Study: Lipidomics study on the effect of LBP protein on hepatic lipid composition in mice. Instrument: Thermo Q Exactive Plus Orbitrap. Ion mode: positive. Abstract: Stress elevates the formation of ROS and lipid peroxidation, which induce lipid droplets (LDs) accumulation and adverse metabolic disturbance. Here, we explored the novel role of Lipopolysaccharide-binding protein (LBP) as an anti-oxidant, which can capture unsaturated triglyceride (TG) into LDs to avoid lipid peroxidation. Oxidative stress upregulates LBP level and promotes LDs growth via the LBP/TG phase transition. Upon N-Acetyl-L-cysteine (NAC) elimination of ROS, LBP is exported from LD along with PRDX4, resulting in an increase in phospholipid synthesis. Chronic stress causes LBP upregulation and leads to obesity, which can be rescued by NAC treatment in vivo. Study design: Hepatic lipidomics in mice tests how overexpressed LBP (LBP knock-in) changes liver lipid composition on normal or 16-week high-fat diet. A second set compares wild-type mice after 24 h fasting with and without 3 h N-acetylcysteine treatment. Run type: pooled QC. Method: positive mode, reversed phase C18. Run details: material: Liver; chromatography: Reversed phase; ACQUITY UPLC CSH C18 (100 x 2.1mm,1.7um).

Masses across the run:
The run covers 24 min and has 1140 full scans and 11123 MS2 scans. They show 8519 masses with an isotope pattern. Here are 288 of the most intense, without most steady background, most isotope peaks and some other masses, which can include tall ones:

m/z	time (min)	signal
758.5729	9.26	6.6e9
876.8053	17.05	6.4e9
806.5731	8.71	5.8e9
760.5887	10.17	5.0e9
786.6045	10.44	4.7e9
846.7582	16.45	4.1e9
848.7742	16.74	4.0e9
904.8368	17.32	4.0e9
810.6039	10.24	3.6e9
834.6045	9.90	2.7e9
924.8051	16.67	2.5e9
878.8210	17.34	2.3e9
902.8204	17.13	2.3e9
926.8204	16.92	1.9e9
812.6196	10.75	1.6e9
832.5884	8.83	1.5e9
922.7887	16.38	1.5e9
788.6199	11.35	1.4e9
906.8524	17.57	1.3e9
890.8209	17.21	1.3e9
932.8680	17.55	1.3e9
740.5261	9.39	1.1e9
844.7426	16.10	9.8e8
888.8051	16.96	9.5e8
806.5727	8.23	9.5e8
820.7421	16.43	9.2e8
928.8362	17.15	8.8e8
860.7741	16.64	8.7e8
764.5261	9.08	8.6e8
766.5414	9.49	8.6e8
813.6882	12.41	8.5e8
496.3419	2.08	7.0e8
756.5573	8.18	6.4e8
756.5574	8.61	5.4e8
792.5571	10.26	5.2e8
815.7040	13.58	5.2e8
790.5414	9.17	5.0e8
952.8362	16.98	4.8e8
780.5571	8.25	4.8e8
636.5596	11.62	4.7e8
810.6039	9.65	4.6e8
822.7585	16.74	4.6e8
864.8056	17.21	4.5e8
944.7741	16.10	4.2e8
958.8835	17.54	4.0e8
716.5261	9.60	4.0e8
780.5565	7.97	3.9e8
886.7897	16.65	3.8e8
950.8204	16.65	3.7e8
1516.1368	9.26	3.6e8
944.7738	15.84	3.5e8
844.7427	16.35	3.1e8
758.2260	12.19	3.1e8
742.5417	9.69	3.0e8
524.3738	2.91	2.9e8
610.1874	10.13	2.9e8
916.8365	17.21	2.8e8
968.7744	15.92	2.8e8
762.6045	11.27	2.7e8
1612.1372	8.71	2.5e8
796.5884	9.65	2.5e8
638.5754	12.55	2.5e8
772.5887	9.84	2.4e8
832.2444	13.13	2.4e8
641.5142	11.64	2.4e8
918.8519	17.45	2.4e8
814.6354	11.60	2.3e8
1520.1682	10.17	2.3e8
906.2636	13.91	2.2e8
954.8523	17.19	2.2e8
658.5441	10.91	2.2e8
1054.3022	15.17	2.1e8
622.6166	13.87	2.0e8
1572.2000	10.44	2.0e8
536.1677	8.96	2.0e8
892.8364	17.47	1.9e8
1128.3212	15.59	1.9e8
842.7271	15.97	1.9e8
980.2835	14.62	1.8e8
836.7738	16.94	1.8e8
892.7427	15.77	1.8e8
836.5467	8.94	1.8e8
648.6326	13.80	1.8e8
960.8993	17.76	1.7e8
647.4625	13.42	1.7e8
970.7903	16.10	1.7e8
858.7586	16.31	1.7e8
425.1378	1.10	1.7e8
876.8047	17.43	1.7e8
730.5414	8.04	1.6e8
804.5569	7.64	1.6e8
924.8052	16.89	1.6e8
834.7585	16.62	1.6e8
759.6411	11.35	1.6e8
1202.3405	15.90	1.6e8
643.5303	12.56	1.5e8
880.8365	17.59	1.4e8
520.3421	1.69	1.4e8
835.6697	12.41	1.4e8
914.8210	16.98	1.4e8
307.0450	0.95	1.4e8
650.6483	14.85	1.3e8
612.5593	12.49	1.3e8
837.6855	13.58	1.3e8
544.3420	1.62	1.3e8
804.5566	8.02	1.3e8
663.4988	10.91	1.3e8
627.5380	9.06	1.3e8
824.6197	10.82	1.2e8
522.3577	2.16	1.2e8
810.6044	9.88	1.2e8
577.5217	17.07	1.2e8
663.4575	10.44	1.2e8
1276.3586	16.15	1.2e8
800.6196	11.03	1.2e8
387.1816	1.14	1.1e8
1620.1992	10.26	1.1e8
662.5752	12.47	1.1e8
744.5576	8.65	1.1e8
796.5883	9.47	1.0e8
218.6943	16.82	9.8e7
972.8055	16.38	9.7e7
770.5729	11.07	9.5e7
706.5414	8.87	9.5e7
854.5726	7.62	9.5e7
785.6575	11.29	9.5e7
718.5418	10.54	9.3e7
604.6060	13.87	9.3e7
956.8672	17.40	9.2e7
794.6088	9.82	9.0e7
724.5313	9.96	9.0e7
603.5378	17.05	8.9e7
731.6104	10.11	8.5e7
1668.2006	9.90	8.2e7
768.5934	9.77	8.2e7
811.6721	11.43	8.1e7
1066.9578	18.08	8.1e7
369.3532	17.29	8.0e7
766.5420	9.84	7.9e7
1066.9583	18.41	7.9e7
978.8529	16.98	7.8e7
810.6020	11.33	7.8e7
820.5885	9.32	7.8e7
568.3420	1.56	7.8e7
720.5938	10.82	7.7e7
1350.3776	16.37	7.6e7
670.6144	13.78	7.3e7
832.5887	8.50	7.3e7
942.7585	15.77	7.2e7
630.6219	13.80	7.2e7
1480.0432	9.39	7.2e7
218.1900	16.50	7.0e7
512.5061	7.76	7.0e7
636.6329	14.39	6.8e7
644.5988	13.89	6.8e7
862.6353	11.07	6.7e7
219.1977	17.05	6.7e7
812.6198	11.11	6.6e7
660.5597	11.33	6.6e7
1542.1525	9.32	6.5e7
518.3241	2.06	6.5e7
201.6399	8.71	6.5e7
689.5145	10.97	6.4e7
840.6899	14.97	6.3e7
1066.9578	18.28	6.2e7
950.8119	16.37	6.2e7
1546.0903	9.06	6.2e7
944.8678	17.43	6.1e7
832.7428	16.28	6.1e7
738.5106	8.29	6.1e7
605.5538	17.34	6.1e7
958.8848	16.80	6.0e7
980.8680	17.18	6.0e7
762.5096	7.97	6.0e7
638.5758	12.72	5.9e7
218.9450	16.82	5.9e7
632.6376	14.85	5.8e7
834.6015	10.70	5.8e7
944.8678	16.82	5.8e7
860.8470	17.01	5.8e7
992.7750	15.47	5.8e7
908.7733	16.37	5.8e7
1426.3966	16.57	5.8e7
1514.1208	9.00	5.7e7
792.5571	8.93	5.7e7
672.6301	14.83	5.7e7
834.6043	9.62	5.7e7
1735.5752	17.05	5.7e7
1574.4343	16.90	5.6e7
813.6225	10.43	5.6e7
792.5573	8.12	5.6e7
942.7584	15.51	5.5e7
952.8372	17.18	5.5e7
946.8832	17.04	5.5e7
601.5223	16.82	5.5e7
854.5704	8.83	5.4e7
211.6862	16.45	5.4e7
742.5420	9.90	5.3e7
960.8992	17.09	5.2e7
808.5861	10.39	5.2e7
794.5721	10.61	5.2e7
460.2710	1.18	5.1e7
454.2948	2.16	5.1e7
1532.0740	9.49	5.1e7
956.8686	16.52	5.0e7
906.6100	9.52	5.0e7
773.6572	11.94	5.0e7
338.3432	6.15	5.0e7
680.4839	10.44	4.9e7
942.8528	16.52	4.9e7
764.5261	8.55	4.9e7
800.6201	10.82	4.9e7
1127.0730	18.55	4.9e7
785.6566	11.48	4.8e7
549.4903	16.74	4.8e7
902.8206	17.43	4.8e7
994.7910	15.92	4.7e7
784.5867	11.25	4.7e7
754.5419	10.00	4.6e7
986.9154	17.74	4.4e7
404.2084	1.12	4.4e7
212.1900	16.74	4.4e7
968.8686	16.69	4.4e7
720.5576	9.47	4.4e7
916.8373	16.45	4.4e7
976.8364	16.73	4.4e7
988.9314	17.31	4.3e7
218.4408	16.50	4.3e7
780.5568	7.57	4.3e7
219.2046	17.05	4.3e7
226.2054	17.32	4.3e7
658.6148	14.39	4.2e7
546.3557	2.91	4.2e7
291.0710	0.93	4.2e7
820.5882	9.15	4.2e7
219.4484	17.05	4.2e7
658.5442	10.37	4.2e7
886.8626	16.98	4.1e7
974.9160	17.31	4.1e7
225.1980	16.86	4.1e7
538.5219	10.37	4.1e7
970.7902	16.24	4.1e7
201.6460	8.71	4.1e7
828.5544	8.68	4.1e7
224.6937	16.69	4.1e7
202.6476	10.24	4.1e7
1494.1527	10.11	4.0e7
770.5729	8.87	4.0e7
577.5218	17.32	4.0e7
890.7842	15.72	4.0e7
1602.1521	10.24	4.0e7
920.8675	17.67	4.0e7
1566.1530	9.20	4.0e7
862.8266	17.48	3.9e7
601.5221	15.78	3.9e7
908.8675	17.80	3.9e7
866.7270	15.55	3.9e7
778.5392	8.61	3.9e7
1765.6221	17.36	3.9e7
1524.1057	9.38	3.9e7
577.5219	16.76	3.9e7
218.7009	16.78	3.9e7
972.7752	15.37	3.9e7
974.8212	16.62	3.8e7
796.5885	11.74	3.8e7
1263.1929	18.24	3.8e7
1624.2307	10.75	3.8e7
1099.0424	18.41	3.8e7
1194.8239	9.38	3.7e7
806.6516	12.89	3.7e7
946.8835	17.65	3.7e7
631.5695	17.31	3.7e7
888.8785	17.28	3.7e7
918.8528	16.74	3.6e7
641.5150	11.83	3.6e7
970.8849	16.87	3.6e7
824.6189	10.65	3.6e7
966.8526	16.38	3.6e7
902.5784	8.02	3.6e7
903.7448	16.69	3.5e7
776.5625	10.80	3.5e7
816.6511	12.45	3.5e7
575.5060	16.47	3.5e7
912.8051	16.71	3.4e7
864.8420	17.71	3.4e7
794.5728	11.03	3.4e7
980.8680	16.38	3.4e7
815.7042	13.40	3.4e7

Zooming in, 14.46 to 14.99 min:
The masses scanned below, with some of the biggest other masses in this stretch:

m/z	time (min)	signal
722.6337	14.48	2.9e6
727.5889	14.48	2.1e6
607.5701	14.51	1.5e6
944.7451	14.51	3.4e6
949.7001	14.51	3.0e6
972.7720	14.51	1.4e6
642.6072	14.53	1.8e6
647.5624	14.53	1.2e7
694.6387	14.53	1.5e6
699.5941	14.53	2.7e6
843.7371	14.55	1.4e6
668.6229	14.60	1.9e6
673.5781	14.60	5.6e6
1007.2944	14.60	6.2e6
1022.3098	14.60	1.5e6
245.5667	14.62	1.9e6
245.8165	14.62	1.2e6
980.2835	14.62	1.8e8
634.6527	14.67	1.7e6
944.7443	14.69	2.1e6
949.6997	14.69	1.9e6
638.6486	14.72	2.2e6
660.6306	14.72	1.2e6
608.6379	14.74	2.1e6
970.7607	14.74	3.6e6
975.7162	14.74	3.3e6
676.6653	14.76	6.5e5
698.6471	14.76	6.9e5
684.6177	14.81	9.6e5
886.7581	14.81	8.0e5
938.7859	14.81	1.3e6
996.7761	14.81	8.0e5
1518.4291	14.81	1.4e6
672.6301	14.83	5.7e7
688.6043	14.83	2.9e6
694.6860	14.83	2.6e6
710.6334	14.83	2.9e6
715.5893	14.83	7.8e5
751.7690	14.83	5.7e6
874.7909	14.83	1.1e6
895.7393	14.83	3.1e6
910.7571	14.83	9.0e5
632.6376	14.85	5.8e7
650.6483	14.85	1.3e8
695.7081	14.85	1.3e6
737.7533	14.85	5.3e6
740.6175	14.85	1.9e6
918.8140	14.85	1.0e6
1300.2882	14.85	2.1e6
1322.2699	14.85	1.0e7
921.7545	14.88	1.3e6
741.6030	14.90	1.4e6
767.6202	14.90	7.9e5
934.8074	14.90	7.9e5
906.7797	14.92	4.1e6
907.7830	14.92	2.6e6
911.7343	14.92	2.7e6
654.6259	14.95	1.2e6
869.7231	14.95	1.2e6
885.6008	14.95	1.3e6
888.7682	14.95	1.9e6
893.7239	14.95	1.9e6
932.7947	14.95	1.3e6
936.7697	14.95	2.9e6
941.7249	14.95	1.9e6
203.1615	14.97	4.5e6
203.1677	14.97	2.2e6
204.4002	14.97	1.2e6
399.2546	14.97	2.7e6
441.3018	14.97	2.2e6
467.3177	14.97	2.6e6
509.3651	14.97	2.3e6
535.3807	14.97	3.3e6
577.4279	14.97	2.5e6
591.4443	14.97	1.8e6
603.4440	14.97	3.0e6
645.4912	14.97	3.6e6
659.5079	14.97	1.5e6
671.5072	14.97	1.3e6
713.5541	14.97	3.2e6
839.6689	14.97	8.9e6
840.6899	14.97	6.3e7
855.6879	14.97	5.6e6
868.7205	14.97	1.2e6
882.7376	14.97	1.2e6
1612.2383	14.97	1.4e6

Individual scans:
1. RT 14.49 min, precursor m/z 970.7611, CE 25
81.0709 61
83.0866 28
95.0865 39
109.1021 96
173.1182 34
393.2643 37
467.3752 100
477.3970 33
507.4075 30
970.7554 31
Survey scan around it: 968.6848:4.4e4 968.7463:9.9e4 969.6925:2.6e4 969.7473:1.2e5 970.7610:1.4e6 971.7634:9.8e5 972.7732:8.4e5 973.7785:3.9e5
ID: Low-mass fragments fit 109.1021 C8H13+, 95.0865 C7H11+, 83.0866 C6H11+, 81.0709 C6H9+.

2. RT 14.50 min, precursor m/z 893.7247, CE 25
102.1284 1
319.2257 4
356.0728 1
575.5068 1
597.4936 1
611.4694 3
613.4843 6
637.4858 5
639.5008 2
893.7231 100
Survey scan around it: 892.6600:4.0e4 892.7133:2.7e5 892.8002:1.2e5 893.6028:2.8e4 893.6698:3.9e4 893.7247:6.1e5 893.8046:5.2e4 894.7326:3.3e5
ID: Best ion formula, uncertain: C55H98NaO7+.
Peak assignments:
597.4936 C39H65O4+
611.4694 C37H64NaO5+
613.4843 C37H66NaO5+
637.4858 C39H66NaO5+
639.5008 C39H68NaO5+
893.7231 C55H98NaO7+ (precursor)

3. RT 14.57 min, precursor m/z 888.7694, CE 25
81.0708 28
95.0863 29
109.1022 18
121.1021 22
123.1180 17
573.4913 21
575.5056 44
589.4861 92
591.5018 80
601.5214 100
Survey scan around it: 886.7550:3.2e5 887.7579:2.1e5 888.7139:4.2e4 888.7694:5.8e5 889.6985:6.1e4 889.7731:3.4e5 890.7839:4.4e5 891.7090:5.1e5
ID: Composition C55H102NO7+; not identified further. Estimated probability 0.96. Class: Glycerolipids.
Peak assignments:
81.0708 C6H9+
95.0863 C7H11+
109.1022 C8H13+
121.1021 C9H13+
123.1180 C9H15+
573.4913 C37H65O4+
589.4861 C37H65O5+
591.5018 C37H67O5+

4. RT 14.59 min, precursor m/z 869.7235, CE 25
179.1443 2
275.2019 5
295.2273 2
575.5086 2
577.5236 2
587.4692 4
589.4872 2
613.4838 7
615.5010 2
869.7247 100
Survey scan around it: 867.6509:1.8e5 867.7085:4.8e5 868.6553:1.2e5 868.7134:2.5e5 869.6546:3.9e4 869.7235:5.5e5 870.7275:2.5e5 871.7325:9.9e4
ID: Best ion formula, uncertain: C53H98NaO7+.
Peak assignments:
179.1443 C12H19O+
275.2019 C18H27O2+
295.2273 C16H32NaO3+
575.5086 C37H67O4+
587.4692 C35H64NaO5+
613.4838 C37H66NaO5+
869.7247 C53H98NaO7+ (precursor)

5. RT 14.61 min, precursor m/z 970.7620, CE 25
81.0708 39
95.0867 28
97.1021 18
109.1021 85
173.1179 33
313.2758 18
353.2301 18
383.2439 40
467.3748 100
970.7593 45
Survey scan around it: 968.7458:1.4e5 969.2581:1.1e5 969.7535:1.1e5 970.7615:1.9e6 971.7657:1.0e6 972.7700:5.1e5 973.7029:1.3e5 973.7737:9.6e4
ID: Low-mass fragments fit 109.1021 C8H13+, 97.1021 C7H13+, 95.0867 C7H11+, 81.0708 C6H9+.

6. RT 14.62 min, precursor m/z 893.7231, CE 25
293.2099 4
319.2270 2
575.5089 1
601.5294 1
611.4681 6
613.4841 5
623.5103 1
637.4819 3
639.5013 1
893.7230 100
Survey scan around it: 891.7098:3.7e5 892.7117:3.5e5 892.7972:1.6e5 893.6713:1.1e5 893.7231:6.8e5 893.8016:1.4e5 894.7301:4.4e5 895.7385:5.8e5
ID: Best ion formula, uncertain: C55H98NaO7+.
Peak assignments:
319.2270 C18H32NaO3+
575.5089 C37H67O4+
611.4681 C37H64NaO5+
613.4841 C37H66NaO5+
623.5103 C41H67O4+
893.7230 C55H98NaO7+ (precursor)

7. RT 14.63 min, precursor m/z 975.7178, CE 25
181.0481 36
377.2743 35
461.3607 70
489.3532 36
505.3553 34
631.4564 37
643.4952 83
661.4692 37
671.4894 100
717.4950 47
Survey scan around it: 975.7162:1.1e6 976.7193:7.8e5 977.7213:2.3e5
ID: Unknown.

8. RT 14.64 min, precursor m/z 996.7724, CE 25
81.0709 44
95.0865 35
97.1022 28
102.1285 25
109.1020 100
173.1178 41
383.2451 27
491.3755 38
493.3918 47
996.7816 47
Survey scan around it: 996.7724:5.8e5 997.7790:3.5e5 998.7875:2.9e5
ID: Low-mass fragments fit 109.1020 C8H13+, 102.1285 C6H16N+, 97.1022 C7H13+, 95.0865 C7H11+, 81.0709 C6H9+.

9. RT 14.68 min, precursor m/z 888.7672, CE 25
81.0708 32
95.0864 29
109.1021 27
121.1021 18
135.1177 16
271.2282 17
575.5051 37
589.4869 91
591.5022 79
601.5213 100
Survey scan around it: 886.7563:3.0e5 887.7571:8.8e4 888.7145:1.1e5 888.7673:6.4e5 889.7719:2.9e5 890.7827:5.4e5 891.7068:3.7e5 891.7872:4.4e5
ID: Composition C55H102NO7+; not identified further. Estimated probability 0.96. Class: Glycerolipids.
Peak assignments:
81.0708 C6H9+
95.0864 C7H11+
109.1021 C8H13+
121.1021 C9H13+
135.1177 C10H15+
271.2282 C16H31O3+
589.4869 C37H65O5+
591.5022 C37H67O5+

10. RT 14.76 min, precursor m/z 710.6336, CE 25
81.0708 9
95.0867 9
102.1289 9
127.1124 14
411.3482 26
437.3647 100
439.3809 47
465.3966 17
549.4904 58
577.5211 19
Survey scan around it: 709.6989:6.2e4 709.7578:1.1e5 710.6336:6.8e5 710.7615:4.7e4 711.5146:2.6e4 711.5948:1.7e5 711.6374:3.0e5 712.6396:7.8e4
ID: [M+NH4]+ of TG 40:1, C43H80O6 (rule-based lipid annotation).
Peak assignments:
81.0708 C6H9+
95.0867 C7H11+
102.1289 C6H16N+
127.1124 C8H15O+
437.3647 C27H49O4+
439.3809 C27H51O4+
465.3966 C29H53O4+
549.4904 C35H65O4+

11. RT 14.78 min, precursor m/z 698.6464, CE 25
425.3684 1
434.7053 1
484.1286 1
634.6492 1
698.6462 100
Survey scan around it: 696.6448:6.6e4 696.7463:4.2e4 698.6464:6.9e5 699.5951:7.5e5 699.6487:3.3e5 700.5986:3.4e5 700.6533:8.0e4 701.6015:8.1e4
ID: Composition C44H85NNaO3+; not identified further. Another ion of the same compound would help confirm this.

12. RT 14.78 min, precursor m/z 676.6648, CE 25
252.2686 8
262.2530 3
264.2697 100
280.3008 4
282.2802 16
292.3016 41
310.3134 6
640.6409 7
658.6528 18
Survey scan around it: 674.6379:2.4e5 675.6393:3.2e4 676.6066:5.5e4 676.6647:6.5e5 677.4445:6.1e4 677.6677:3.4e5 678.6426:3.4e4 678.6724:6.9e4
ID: ceramide; Cer 44:2;O2; C44H85NO3; [M+H]+.
Peak assignments:
264.2697 C18H34N+
292.3016 C20H38N+
310.3134 C20H40NO+
658.6528 C44H84NO2+ (loss of H2O)

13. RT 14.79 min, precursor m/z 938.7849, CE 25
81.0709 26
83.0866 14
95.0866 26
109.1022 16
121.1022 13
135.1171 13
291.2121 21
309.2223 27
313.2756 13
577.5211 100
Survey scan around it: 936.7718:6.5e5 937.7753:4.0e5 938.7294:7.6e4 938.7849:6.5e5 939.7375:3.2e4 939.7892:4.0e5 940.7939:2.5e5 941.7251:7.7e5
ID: Formula only (level 4): C59H100O7, [M+NH4]+.
Peak assignments:
81.0709 C6H9+
83.0866 C6H11+
95.0866 C7H11+
109.1022 C8H13+
121.1022 C9H13+
135.1171 C10H15+
291.2121 C22H27+
313.2756 C19H37O3+

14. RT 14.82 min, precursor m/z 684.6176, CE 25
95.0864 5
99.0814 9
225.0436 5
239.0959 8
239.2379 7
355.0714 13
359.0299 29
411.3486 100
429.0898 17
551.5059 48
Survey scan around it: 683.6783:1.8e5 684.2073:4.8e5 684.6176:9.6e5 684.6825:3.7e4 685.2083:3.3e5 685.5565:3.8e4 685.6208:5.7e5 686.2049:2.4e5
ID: [M+NH4]+ of TG 38:0, C41H78O6 (rule-based lipid annotation).
Peak assignments:
95.0864 C7H11+
99.0814 C6H11O+
551.5059 C35H67O4+

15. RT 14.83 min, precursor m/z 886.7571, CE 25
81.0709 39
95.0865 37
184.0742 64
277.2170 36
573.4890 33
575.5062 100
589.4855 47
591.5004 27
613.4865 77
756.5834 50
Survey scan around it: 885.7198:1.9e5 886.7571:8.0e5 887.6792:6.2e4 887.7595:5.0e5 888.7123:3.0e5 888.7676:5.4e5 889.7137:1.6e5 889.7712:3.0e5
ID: Low-mass fragments fit 95.0865 C7H11+, 81.0709 C6H9+.

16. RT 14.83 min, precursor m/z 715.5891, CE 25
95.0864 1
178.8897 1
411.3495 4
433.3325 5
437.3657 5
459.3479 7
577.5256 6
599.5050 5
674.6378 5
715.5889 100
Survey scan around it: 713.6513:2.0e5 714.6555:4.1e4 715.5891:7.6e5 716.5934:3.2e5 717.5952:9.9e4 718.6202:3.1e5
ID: Comes out with scan 10, and together they fit one molecule, C43H80O6, as [M+NH4]+ there and [M+Na]+ here. That would make the ion C43H80NaO6+.
Peak assignments:
95.0864 C7H11+
433.3325 C25H46NaO4+
459.3479 C27H48NaO4+
577.5256 C37H69O4+
599.5050 C37H68NaO4+
715.5889 C43H80NaO6+ (precursor)

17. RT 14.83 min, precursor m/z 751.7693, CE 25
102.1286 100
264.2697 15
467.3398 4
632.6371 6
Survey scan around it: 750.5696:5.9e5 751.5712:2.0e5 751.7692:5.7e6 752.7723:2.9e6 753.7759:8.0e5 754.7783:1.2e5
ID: Formula candidates: C48H99N2O3+, score 0.47. Low-mass fragments fit 102.1286 C6H16N+.

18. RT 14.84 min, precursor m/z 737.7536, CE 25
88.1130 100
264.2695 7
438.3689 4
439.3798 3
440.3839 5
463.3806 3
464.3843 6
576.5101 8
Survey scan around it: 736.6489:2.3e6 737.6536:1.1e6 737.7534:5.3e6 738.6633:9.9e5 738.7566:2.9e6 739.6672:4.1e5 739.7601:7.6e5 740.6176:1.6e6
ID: Formula candidates: C47H97N2O3+, score 0.43. Low-mass fragments fit 88.1130 C5H14N+.

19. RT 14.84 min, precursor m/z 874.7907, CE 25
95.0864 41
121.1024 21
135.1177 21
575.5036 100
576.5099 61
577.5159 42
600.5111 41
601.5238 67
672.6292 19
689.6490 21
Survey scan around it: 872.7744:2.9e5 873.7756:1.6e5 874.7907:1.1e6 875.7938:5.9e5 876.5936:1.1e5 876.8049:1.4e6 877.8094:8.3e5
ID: Composition C55H104NO6+; not identified further.

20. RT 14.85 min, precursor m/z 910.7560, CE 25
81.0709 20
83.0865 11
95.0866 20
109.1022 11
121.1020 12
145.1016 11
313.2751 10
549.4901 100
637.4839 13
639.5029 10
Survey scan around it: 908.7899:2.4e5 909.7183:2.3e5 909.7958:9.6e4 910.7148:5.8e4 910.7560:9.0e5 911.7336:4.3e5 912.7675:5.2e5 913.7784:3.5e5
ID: Best ion formula, uncertain: C57H100NO7+. A better scan would help confirm this.

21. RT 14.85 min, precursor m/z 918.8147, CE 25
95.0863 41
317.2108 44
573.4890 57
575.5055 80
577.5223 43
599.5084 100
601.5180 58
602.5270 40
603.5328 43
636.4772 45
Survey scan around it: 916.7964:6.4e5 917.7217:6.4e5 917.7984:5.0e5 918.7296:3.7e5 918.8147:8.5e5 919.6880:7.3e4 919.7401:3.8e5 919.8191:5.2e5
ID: Best ion formula, uncertain: C57H108NO7+. A better scan would help confirm this.

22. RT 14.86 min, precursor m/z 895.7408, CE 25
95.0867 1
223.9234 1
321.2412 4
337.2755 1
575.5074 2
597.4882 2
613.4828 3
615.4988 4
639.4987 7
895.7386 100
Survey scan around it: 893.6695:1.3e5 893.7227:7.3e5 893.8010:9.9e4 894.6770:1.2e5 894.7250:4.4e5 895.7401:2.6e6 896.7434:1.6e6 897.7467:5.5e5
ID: Best ion formula, uncertain: C55H100NaO7+.
Peak assignments:
95.0867 C7H11+
597.4882 C37H66NaO4+
615.4988 C37H68NaO5+
639.4987 C39H68NaO5+
895.7386 C55H100NaO7+ (precursor)

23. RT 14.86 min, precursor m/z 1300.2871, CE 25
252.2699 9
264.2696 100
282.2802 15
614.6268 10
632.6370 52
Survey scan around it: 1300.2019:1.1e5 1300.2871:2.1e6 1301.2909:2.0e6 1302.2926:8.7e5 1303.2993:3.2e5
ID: Composition C84H167N2O6+; not identified further.

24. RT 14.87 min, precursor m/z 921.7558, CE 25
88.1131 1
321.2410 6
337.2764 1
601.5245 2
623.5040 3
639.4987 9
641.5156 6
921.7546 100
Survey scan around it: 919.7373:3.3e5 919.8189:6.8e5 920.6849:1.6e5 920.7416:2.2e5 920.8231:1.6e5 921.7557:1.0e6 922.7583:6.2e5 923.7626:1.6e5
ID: Best ion formula, uncertain: C57H102NaO7+.
Peak assignments:
337.2764 C21H37O3+
601.5245 C39H69O4+
623.5040 C39H68NaO4+
639.4987 C39H68NaO5+
641.5156 C39H70NaO5+
921.7546 C57H102NaO7+ (precursor)

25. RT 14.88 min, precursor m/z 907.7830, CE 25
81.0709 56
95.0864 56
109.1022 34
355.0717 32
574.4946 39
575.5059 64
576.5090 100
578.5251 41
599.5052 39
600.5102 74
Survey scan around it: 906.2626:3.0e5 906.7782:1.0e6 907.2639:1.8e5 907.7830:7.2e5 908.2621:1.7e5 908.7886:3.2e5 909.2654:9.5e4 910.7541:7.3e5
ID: Composition C55H104NO8+; not identified further. The selected precursor is its M+1 isotope peak.

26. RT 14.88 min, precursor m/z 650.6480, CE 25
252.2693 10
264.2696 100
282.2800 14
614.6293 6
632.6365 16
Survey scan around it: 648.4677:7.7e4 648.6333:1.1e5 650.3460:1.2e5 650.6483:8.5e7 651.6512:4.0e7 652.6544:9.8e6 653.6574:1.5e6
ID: Fragments are those of a ceramide. Mass fits Cer 18:1;O2/24:0, C42H83NO3, as [M+H]+.
Peak assignments:
614.6293 C42H80NO+ (loss of 2 H2O)

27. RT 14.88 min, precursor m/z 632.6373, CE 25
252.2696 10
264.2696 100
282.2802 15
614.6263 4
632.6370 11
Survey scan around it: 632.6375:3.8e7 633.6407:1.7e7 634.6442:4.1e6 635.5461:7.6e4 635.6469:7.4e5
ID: Comes out with scan 26, and together they fit one molecule, C42H83NO3, as [M+H]+ there and [M+H-H2O]+ here. So this ion is probably C42H82NO2+.

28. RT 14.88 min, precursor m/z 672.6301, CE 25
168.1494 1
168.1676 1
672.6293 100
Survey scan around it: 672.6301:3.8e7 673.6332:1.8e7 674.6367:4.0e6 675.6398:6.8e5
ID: Appears at about the same time as scan 26, and together they fit one molecule, C42H83NO3, as [M+H]+ there and [M+Na]+ here. So this ion is probably C42H83NNaO3+.

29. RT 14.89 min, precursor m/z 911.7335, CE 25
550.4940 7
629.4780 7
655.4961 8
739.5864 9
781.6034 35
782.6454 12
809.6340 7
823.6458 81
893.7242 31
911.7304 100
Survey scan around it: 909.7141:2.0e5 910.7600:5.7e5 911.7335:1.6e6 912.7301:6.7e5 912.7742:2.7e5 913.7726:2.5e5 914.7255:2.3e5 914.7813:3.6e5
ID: Neutral losses: H2O to 893.7242.

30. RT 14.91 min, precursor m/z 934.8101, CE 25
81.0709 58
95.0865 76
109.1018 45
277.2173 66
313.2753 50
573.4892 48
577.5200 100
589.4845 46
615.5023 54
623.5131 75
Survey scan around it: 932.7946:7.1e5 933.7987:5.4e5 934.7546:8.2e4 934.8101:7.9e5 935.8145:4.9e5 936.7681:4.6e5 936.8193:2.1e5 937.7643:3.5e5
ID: Low-mass fragments fit 109.1018 C8H13+, 95.0865 C7H11+, 81.0709 C6H9+.

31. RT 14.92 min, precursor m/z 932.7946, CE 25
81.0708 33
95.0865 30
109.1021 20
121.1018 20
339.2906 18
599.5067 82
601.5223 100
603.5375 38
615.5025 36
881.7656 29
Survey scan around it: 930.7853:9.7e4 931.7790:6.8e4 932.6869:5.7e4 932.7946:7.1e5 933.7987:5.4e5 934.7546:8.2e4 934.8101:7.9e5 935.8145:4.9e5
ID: Likely formula C57H102O8 ([M+NH4]+, ion C57H106NO8+). Estimated probability 0.93. Class: Glycerolipids.
Peak assignments:
81.0708 C6H9+
95.0865 C7H11+
109.1021 C8H13+
121.1018 C9H13+
599.5067 C39H67O4+
601.5223 C39H69O4+
603.5375 C39H71O4+
615.5025 C39H67O5+

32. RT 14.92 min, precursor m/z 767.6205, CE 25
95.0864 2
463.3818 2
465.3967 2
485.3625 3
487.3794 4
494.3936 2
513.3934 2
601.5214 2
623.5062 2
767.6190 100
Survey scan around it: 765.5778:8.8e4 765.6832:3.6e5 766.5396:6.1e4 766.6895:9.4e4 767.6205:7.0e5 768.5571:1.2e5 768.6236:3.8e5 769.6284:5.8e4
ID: Likely formula C47H84O6 ([M+Na]+, ion C47H84NaO6+). Estimated probability 0.83. Class: Glycerolipids.
Peak assignments:
95.0864 C7H11+
463.3818 C29H51O4+
485.3625 C29H50NaO4+
487.3794 C29H52NaO4+
601.5214 C37H70NaO4+
623.5062 C39H68NaO4+
767.6190 C47H84NaO6+ (precursor)

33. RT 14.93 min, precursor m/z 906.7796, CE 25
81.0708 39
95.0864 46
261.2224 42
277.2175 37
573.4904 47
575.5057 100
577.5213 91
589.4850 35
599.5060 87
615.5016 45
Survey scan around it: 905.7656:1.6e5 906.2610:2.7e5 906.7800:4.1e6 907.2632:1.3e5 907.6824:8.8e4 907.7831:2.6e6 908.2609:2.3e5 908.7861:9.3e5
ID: Composition C55H104NO8+; not identified further.

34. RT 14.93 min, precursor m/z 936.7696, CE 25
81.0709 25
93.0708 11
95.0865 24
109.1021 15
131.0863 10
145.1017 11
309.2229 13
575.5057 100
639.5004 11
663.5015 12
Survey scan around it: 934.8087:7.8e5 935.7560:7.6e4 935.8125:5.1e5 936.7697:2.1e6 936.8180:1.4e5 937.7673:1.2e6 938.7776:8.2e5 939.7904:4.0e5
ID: Best ion formula, uncertain: C59H102NO7+. Estimated probability 0.59.
Peak assignments:
81.0709 C6H9+
93.0708 C7H9+
95.0865 C7H11+
109.1021 C8H13+
131.0863 C10H11+
145.1017 C11H13+
309.2229 C22H29O+
663.5015 C43H67O5+

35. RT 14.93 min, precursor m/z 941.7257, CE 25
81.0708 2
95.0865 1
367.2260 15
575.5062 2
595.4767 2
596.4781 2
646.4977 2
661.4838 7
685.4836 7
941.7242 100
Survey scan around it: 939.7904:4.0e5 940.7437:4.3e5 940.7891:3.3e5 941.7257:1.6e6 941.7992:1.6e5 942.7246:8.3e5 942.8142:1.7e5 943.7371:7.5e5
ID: Low-mass fragments fit 95.0865 C7H11+, 81.0708 C6H9+.

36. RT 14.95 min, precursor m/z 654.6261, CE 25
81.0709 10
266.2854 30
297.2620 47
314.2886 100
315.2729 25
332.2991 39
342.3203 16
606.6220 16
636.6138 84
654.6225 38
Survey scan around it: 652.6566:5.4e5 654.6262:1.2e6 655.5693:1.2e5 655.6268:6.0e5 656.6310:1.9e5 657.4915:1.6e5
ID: Low-mass fragments fit 81.0709 C6H9+.

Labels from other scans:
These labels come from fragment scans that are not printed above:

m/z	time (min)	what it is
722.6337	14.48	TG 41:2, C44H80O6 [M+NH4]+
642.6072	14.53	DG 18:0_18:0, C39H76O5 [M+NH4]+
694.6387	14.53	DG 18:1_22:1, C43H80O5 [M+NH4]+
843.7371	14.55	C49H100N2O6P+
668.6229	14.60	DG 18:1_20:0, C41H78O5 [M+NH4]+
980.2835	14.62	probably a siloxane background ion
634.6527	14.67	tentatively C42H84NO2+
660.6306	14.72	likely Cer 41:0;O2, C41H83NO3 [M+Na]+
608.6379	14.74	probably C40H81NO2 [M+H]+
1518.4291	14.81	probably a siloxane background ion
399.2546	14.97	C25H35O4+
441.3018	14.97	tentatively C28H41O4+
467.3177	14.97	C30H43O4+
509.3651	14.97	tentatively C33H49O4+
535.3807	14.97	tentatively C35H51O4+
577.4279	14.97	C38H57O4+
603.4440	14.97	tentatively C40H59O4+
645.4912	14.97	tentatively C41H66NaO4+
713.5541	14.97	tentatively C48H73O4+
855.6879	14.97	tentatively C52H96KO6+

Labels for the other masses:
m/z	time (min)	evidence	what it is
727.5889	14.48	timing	probably [M+Na]+ of the molecule that gives 722.6337 (TG 41:2)
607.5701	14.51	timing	probably [M+H-H2O]+ of the molecule that gives 642.6072 (DG 18:0_18:0)
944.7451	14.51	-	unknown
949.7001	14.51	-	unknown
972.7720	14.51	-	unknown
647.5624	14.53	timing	probably [M+Na]+ of the molecule that gives 642.6072 (DG 18:0_18:0)
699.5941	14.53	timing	probably [M+Na]+ of the molecule that gives 694.6387 (DG 18:1_22:1)
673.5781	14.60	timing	probably [M+Na]+ of the molecule that gives 668.6229 (DG 18:1_20:0)
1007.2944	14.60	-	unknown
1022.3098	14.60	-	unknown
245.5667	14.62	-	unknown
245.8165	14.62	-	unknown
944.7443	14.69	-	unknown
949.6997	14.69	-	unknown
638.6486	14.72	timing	probably [M+H]+ of the molecule that gives 660.6306 (likely Cer 41:0;O2)
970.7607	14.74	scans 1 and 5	unknown
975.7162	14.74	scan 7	unknown
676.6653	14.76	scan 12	Cer 44:2;O2, C44H85NO3 [M+H]+
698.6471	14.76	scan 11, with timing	probably [M+Na]+ of the molecule that gives 676.6653 (Cer 44:2;O2)
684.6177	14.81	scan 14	TG 38:0, C41H78O6 [M+NH4]+
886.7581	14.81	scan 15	unknown
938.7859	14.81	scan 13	probably C59H100O7 [M+NH4]+
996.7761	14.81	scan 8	unknown
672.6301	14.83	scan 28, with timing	probably [M+Na]+ of the molecule that gives 650.6483 (Cer 18:1;O2/24:0)
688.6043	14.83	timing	probably [M+K]+ of the molecule that gives 650.6483 (Cer 18:1;O2/24:0)
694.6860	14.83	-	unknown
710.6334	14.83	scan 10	TG 40:1, C43H80O6 [M+NH4]+
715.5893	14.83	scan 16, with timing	probably [M+Na]+ of the molecule that gives 710.6334 (TG 40:1)
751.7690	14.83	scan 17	unknown
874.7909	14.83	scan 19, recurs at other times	probably C55H104NO6+ (perhaps background, or a peak's tail)
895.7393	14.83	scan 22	tentatively C55H100NaO7+
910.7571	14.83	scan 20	tentatively C57H100NO7+
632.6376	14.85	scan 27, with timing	probably [M+H-H2O]+ of the molecule that gives 650.6483 (Cer 18:1;O2/24:0)
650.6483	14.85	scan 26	Cer 18:1;O2/24:0, C42H83NO3 [M+H]+
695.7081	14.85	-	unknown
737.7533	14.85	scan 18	unknown
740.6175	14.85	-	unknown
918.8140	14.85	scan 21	tentatively C57H108NO7+
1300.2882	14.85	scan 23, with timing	probably [2M+H]+ of the molecule that gives 650.6483 (Cer 18:1;O2/24:0)
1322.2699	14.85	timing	probably [2M+Na]+ of the molecule that gives 650.6483 (Cer 18:1;O2/24:0)
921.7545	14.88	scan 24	tentatively C57H102NaO7+
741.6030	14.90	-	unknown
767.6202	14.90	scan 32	probably C47H84O6 [M+Na]+
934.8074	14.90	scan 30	unknown
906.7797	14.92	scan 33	probably C55H104NO8+
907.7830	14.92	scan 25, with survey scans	probably an isotope peak of 906.7797
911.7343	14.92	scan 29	unknown
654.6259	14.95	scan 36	unknown
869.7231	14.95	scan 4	tentatively C53H98NaO7+
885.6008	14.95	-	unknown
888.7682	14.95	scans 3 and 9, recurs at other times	C55H102NO7+ (perhaps background, or a peak's tail)
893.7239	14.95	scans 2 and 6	tentatively C55H98NaO7+
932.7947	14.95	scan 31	probably C57H102O8 [M+NH4]+
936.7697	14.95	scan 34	tentatively C59H102NO7+
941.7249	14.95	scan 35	unknown
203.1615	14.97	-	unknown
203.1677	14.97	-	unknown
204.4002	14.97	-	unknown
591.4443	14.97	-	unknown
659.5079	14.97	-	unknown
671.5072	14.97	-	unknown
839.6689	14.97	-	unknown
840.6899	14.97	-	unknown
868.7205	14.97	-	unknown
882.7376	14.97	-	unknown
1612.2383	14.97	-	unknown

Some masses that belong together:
- At 14.48 min, 2 masses probably come from one molecule, TG 41:2 (C44H80O6): 722.6337 [M+NH4]+ and 727.5889 [M+Na]+.
- At 14.53 min, 3 masses probably come from one molecule, DG 18:0_18:0 (C39H76O5): 642.6072 [M+NH4]+, 647.5624 [M+Na]+ and 607.5701 [M+H-H2O]+.
- At 14.53 min, 2 masses probably come from one molecule, DG 18:1_22:1 (C43H80O5): 694.6387 [M+NH4]+ and 699.5941 [M+Na]+.
- At 14.60 min, 2 masses probably come from one molecule, DG 18:1_20:0 (C41H78O5): 668.6229 [M+NH4]+ and 673.5781 [M+Na]+.
- At 14.72 min, 2 masses probably come from one molecule, likely Cer 41:0;O2 (C41H83NO3): 660.6306 [M+Na]+ and 638.6486 [M+H]+.
- At 14.76 min, 2 masses probably come from one molecule, Cer 44:2;O2 (C44H85NO3): 676.6653 [M+H]+ and 698.6471 [M+Na]+.
- At 14.83 min, 2 masses probably come from one molecule, TG 40:1 (C43H80O6): 710.6334 [M+NH4]+ and 715.5893 [M+Na]+.
- At 14.85 min, 6 masses probably come from one molecule, Cer 18:1;O2/24:0 (C42H83NO3): 650.6483 [M+H]+, 672.6301 [M+Na]+, 688.6043 [M+K]+, 632.6376 [M+H-H2O]+, 1300.2882 [2M+H]+ and 1322.2699 [2M+Na]+.